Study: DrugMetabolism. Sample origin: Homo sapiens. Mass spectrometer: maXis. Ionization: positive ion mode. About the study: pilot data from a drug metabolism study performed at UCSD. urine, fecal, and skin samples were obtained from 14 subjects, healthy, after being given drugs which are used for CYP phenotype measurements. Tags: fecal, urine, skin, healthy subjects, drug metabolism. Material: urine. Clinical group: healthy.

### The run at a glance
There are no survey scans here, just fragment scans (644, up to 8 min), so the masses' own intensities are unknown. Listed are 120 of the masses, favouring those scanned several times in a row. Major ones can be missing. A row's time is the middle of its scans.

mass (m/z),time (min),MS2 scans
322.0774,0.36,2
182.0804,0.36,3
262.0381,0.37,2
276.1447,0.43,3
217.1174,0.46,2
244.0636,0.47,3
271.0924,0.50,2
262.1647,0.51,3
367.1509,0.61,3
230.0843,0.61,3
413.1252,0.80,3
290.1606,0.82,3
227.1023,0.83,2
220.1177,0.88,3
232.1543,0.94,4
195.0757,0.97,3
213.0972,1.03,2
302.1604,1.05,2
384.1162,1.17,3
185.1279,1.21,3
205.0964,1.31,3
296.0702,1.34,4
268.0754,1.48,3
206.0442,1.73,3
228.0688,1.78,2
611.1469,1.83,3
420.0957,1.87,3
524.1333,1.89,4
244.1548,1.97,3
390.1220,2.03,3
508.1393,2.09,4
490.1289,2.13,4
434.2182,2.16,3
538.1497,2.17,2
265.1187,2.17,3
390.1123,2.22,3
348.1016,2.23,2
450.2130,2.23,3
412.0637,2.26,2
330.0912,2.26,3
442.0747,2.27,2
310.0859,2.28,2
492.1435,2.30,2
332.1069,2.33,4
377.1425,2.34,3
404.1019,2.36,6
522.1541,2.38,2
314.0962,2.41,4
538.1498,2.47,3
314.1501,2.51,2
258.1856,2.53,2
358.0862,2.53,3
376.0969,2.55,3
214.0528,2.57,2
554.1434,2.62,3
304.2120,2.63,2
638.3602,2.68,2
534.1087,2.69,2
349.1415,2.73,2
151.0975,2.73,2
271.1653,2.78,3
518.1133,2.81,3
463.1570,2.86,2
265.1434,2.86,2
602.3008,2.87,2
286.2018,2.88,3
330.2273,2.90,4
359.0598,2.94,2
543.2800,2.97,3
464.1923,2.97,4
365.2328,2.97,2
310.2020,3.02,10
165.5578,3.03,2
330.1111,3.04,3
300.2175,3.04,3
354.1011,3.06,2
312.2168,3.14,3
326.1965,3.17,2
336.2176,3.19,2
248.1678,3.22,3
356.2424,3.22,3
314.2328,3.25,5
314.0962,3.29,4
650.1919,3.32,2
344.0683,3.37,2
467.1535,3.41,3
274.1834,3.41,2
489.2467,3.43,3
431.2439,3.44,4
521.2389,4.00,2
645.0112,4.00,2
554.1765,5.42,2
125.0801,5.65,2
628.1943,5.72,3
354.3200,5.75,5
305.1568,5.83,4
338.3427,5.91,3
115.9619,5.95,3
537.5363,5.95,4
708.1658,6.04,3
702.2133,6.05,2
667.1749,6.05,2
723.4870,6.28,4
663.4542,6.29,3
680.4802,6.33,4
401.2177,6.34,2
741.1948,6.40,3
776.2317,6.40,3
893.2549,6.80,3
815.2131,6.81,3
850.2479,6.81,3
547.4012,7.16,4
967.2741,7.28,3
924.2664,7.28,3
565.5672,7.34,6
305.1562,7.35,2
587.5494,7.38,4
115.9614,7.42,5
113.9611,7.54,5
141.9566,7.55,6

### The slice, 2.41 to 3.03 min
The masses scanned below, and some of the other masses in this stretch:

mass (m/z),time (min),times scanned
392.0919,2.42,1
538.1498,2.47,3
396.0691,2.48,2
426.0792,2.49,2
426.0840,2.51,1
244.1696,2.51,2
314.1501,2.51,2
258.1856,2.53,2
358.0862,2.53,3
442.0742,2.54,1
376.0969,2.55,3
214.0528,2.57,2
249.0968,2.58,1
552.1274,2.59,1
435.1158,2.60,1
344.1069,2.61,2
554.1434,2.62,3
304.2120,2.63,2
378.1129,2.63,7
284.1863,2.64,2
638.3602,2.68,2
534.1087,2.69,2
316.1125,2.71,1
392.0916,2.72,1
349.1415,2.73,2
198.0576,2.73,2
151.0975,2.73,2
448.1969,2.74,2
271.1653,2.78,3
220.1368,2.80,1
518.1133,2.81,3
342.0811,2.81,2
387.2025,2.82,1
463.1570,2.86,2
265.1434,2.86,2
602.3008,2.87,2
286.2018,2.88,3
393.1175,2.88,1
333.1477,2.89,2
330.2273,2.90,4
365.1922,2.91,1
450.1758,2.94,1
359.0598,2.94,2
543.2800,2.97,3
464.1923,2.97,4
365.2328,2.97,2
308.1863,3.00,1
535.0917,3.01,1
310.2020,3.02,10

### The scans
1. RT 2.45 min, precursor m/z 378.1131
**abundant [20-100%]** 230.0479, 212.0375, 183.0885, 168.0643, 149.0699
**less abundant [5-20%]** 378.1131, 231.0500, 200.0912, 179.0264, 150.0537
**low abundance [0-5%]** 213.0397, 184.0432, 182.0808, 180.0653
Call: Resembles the [M+H]+ spectrum of 5-hydroxyomeprazole (COc1ccc2[nH]c(S(=O)Cc3ncc(CO)c(OC)c3C)nc2c1, m/z 362.1169); the precursor differs by +O. So [M+H]+ of C17H19N3O5S. Reads as an extra oxygen (hydroxylated or oxidized form).
Annotated peaks: 149.0699 C8H9N2O+; 150.0537 C8H8NO2+; 168.0643 C8H10NO3+; 179.0264 C8H7N2OS+; 182.0808 C9H12NO3+; 183.0885 C12H11N2+; 200.0912 C9H14NO4+; 212.0375 C9H10NO3S+; 230.0479 C9H12NO4S+; 378.1131 C17H20N3O5S+ precursor

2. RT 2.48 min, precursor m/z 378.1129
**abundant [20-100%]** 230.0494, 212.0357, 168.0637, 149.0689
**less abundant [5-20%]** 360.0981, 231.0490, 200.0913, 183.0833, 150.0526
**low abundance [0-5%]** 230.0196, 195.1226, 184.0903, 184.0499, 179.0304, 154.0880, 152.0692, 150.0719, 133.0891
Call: Level 3: related to the [M+H]+ ion of 5-hydroxyomeprazole, COc1ccc2[nH]c(S(=O)Cc3ncc(CO)c(OC)c3C)nc2c1, with +O (+15.9949 Da). Likely C17H19N3O5S, observed as [M+H]+. Treat the relationship as a lead only.
Annotated peaks: 149.0689 C8H9N2O+; 150.0526 C8H8NO2+; 152.0692 C8H10NO2+; 168.0637 C8H10NO3+; 183.0833 C10H15OS+; 200.0913 C9H14NO4+; 212.0357 C9H10NO3S+; 360.0981 C17H18N3O4S+ (H2O lost)

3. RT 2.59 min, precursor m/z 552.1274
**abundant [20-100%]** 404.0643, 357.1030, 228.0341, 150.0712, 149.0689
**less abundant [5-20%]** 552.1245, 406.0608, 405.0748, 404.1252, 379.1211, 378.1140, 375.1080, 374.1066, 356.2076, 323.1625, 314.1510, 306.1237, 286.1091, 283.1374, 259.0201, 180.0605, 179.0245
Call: Tentative composition C23H26N3O11S+. (p = 0.56).
Annotated peaks: 149.0689 C8H9N2O+; 180.0605 C4H10N3O5+; 228.0341 C5H10NO9+; 323.1625 C21H23O3+; 552.1245 C23H26N3O11S+ precursor

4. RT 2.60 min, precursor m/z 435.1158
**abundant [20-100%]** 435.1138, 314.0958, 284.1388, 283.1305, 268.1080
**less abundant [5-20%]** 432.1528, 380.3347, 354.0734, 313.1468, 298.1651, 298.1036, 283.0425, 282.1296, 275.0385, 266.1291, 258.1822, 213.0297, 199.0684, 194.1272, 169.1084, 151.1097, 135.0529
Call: Tentative composition C19H23N4O4S2+. (p = 0.56).
Annotated peaks: 135.0529 C7H7N2O+; 151.1097 C10H15O+; 194.1272 C10H16N3O+; 282.1296 C18H20NS+; 313.1468 C17H21N4S+; 435.1138 C19H23N4O4S2+ precursor
Possible structures for C19H22N4O4S2 [M+H]+ (probability): COc1ccc2nc(-n3cc(C)c(=O)c(C)c3CSSCC(N)C(=O)O)[nH]c2c1, p=40%; other, p=60%

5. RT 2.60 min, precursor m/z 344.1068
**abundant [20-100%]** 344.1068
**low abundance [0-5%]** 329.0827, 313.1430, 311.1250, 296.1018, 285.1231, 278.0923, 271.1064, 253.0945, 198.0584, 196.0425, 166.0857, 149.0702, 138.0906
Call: Tentative composition C17H18N3O3S+. (p = 0.57).
Annotated peaks: 138.0906 C8H12NO+; 149.0702 C8H9N2O+; 166.0857 C9H12NO2+; 196.0425 C9H10NO2S+; 198.0584 C9H12NO2S+; 253.0945 C15H13N2O2+ (C2H5NOS lost); 271.1064 C15H15N2O3+ (C2H3NS lost); 285.1231 C16H17N2O3+ (CHNS lost); 296.1018 C16H14N3O3+ (CH4S lost); 344.1068 C17H18N3O3S+ precursor

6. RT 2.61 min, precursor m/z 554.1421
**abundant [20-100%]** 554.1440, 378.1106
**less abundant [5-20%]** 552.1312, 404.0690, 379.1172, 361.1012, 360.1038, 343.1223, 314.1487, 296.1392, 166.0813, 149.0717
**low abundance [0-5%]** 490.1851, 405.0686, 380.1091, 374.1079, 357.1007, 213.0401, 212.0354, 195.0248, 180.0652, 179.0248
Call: Ion C23H28N3O11S+, likely [M+H]+ of C23H27N3O11S; structure open. (p = 0.71). Likely class: Benzimidazoles. A better scan would help confirm this.
Annotated peaks: 149.0717 C5H13N2OS+; 166.0813 C4H12N3O4+; 179.0248 C8H7N2OS+; 180.0652 C9H10NO3+; 212.0354 C9H10NO3S+; 213.0401 C6H13O6S+; 554.1440 C23H28N3O11S+ precursor

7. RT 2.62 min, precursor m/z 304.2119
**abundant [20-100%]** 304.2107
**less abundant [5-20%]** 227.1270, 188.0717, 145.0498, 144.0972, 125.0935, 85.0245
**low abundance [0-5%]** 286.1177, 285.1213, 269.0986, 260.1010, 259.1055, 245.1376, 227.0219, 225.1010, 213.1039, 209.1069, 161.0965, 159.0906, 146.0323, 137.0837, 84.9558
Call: The ion is C15H30NO5+. A better scan would help confirm this.

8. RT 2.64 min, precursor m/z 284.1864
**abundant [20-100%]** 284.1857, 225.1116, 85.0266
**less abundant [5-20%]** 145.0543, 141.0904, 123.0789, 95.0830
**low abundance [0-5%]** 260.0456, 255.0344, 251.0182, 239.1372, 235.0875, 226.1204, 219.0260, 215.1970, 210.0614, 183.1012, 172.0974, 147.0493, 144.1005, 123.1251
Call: Level 3: CAR 8:2 | C15H25NO4 | [M+H]+.
Annotated peaks: 85.0266 C4H5O2+; 123.0789 C8H11O+; 141.0904 C8H13O2+; 144.1005 C7H14NO2+; 183.1012 C10H15O3+; 225.1116 C12H17O4+ (C3H9N lost); 284.1857 C15H26NO4+ precursor

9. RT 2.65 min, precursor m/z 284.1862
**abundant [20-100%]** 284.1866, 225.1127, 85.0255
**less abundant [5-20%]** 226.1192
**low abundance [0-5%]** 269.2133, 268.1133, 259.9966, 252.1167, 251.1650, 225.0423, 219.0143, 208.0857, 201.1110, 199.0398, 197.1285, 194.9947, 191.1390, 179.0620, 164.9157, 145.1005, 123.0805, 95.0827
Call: Tentative composition C15H26NO4+.

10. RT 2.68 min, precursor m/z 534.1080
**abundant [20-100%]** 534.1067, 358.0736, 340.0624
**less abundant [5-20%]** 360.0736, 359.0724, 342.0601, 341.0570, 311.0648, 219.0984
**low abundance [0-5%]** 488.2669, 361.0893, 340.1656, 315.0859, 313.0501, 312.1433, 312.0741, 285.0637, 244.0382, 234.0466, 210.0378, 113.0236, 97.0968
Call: Ranked ion formulas (unconfirmed): C24H24NO11S+, score 0.14. Neutral losses: C6H8O6 to 358.0736. Fragments with one fitting formula: 113.0236 C5H5O3+.

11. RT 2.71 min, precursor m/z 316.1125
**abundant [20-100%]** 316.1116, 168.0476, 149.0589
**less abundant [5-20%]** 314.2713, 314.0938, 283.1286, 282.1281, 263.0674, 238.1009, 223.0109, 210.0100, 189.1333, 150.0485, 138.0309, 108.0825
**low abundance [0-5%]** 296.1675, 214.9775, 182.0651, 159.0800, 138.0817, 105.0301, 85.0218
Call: Ion C16H18N3O2S+, likely [M+H]+ of C16H17N3O2S; structure open. A better scan would help confirm this. (p = 0.81).
Annotated peaks: 149.0589 C9H9O2+; 159.0800 C11H11O+; 168.0476 C8H10NOS+; 316.1116 C16H18N3O2S+ precursor

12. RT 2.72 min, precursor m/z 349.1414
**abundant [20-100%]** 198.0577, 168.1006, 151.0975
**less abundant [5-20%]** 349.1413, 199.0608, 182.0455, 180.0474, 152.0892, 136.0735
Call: Tentative composition C20H22NaO4+. This ion alone may not settle the call. Some main peaks are unassigned, so the spectrum may be mixed.

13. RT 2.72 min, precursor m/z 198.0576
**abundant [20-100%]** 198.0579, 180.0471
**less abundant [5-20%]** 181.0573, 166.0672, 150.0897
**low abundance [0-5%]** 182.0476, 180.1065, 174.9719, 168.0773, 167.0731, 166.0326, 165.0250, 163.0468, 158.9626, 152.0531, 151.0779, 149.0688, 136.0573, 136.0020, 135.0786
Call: Tentative composition C9H12NO2S+. (p = 0.50).
Annotated peaks: 135.0786 C9H11O+ (HNOS lost); 150.0897 C9H12NO+ (OS lost); 152.0531 C8H10NS+ (CH2O2 lost); 166.0326 C8H8NOS+ (CH4O lost); 180.0471 C9H10NOS+ (H2O lost); 198.0579 C9H12NO2S+ precursor

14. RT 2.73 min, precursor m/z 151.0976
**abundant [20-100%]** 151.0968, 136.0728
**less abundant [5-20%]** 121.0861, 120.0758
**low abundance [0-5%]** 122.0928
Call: Tentative composition C7H11N4+. (p = 0.63)

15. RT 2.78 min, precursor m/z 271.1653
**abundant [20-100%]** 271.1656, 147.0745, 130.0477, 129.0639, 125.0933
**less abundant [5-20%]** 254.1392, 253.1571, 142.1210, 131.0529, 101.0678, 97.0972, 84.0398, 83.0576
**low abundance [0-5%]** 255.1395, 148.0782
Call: FA 8:1 amide of glutamine, C13H22N2O4, [M+H]+ (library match).
Annotated peaks: 129.0639 C5H9N2O2+; 130.0477 C5H8NO3+; 142.1210 C8H16NO+; 147.0745 C5H11N2O3+; 254.1392 C13H20NO4+ (NH3 lost); 271.1656 C13H23N2O4+ precursor

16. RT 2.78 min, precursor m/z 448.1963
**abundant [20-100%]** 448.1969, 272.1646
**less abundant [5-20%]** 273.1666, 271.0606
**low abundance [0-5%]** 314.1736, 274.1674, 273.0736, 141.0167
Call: Tentative composition C23H30NO8+. A better scan would help confirm this. (p = 0.75).
Annotated peaks: 271.0606 C15H11O5+; 272.1646 C17H22NO2+; 273.0736 C15H13O5+; 448.1969 C23H30NO8+ precursor

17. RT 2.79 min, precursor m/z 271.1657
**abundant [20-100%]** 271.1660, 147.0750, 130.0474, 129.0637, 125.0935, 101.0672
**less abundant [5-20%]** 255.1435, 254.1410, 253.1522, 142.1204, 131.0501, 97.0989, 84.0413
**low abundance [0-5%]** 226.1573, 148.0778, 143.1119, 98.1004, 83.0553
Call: The ion is C13H23N2O4+. (p = 1.00).
Annotated peaks: 97.0989 C7H13+; 125.0935 C8H13O+; 129.0637 C5H9N2O2+; 130.0474 C5H8NO3+; 142.1204 C8H16NO+; 147.0750 C5H11N2O3+; 253.1522 C13H21N2O3+ (H2O lost); 271.1660 C13H23N2O4+ precursor

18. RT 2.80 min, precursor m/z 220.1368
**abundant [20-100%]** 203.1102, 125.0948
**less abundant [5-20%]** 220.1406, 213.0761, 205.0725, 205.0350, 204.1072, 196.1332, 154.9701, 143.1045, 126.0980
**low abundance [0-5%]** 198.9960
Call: Tentative composition C10H22NO2S+. This ion alone may not settle the call. (p = 0.64).
Annotated peaks: 125.0948 C8H13O+; 143.1045 C8H15O2+ (C2H7NS lost); 203.1102 C10H19O2S+ (NH3 lost)

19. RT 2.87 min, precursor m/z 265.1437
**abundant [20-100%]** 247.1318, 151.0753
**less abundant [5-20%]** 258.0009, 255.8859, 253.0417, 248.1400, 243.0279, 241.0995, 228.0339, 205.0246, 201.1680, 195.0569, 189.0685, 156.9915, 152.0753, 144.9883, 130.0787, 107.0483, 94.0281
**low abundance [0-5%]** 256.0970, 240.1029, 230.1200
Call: Ion C15H21O4+, likely [M+H]+ of C15H20O4; structure open. (p = 0.92).
Annotated peaks: 107.0483 C7H7O+; 151.0753 C9H11O2+; 247.1318 C15H19O3+ (H2O lost)
Possible structures for C15H20O4 [M+H]+ (probability): Gamma-CEHC, Cc1c(O)cc2c(c1C)OC(C)(CCC(=O)O)CC2, p=31%; Cc1cc(O)c(C)c2c1OC(C)(CCC(=O)O)CC2, p=27%; other, p=42%

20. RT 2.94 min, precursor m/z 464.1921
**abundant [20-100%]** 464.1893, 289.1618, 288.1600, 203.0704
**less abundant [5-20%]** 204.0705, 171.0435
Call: Ion C23H30NO9+, likely [M+H]+ of C23H29NO9; structure open. (p = 0.93). Likely class: Organooxygen compounds.
Annotated peaks: 171.0435 C11H7O2+; 203.0704 C12H11O3+; 288.1600 C17H22NO3+; 464.1893 C23H30NO9+ precursor
Possible structures for C23H29NO9 [M+H]+ (probability): COc1cc(C=CC=CC(=O)N2CCCCC2)ccc1OC1OC(C(=O)O)C(O)C(O)C1O (in silico), p=20%; other, p=80%

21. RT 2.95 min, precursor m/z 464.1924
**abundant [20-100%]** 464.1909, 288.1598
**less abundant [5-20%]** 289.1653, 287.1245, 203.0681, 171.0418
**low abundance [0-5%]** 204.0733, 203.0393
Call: Ion C23H30NO9+, likely [M+H]+ of C23H29NO9; structure open. (p = 0.92). Likely class: Organooxygen compounds.
Annotated peaks: 171.0418 C11H7O2+; 203.0681 C12H11O3+; 287.1245 C17H19O4+; 288.1598 C17H22NO3+; 464.1909 C23H30NO9+ precursor
Possible structures for C23H29NO9 [M+H]+ (probability): COc1cc(C=CC=CC(=O)N2CCCCC2)ccc1OC1OC(C(=O)O)C(O)C(O)C1O (in silico), p=20%; other, p=80%

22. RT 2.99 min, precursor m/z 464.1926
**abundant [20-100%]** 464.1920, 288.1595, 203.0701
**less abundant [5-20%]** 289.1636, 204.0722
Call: Ion C23H30NO9+, likely [M+H]+ of C23H29NO9; structure open. (p = 0.96). Likely class: Organooxygen compounds.
Annotated peaks: 203.0701 C12H11O3+; 288.1595 C17H22NO3+; 464.1920 C23H30NO9+ precursor
Possible structures for C23H29NO9 [M+H]+ (probability): COc1cc(C=CC=CC(=O)N2CCCCC2)ccc1OC1OC(C(=O)O)C(O)C(O)C1O (in silico), p=20%; other, p=80%

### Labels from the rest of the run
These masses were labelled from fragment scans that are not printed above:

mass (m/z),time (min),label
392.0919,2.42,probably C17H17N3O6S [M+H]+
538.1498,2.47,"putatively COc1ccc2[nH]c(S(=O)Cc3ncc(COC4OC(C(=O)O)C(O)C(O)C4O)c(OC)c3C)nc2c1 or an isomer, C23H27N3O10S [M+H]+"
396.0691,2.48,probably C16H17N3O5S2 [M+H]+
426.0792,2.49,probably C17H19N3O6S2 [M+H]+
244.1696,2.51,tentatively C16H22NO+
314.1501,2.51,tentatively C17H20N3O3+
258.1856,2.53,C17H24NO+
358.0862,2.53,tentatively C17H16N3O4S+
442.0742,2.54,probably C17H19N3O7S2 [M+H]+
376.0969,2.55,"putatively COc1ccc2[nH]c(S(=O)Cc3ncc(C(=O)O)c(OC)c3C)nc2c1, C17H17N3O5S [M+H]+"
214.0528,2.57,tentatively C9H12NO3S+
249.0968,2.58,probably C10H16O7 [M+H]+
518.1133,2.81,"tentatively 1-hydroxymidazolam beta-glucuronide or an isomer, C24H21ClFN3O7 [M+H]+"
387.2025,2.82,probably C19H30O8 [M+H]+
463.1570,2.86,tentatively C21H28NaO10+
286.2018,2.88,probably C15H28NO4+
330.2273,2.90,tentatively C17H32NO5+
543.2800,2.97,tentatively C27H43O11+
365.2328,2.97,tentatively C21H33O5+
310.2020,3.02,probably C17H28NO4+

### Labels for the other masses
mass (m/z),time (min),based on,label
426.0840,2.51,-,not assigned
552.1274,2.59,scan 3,tentatively C23H26N3O11S+
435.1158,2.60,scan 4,tentatively C19H23N4O4S2+
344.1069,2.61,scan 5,tentatively C17H18N3O3S+
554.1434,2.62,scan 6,probably C23H27N3O11S [M+H]+
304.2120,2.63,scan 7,probably C15H30NO5+
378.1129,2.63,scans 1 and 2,probably C17H19N3O5S [M+H]+
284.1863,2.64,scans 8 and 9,"CAR 8:2, C15H25NO4 [M+H]+"
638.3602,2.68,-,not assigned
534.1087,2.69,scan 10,not assigned
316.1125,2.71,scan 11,probably C16H17N3O2S [M+H]+
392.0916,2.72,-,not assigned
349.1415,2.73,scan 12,tentatively C20H22NaO4+ (the spectrum may be mixed)
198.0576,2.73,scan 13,tentatively C9H12NO2S+
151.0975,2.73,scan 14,tentatively C7H11N4+
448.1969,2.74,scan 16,tentatively C23H30NO8+
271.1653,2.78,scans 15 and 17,"putatively FA 8:1 amide of glutamine, C13H22N2O4 [M+H]+"
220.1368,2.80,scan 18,tentatively C10H22NO2S+
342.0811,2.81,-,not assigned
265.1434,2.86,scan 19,probably C15H20O4 [M+H]+
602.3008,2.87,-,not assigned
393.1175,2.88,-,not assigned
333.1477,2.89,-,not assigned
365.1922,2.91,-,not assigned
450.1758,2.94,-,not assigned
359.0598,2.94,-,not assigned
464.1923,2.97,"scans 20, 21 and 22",probably C23H29NO9 [M+H]+
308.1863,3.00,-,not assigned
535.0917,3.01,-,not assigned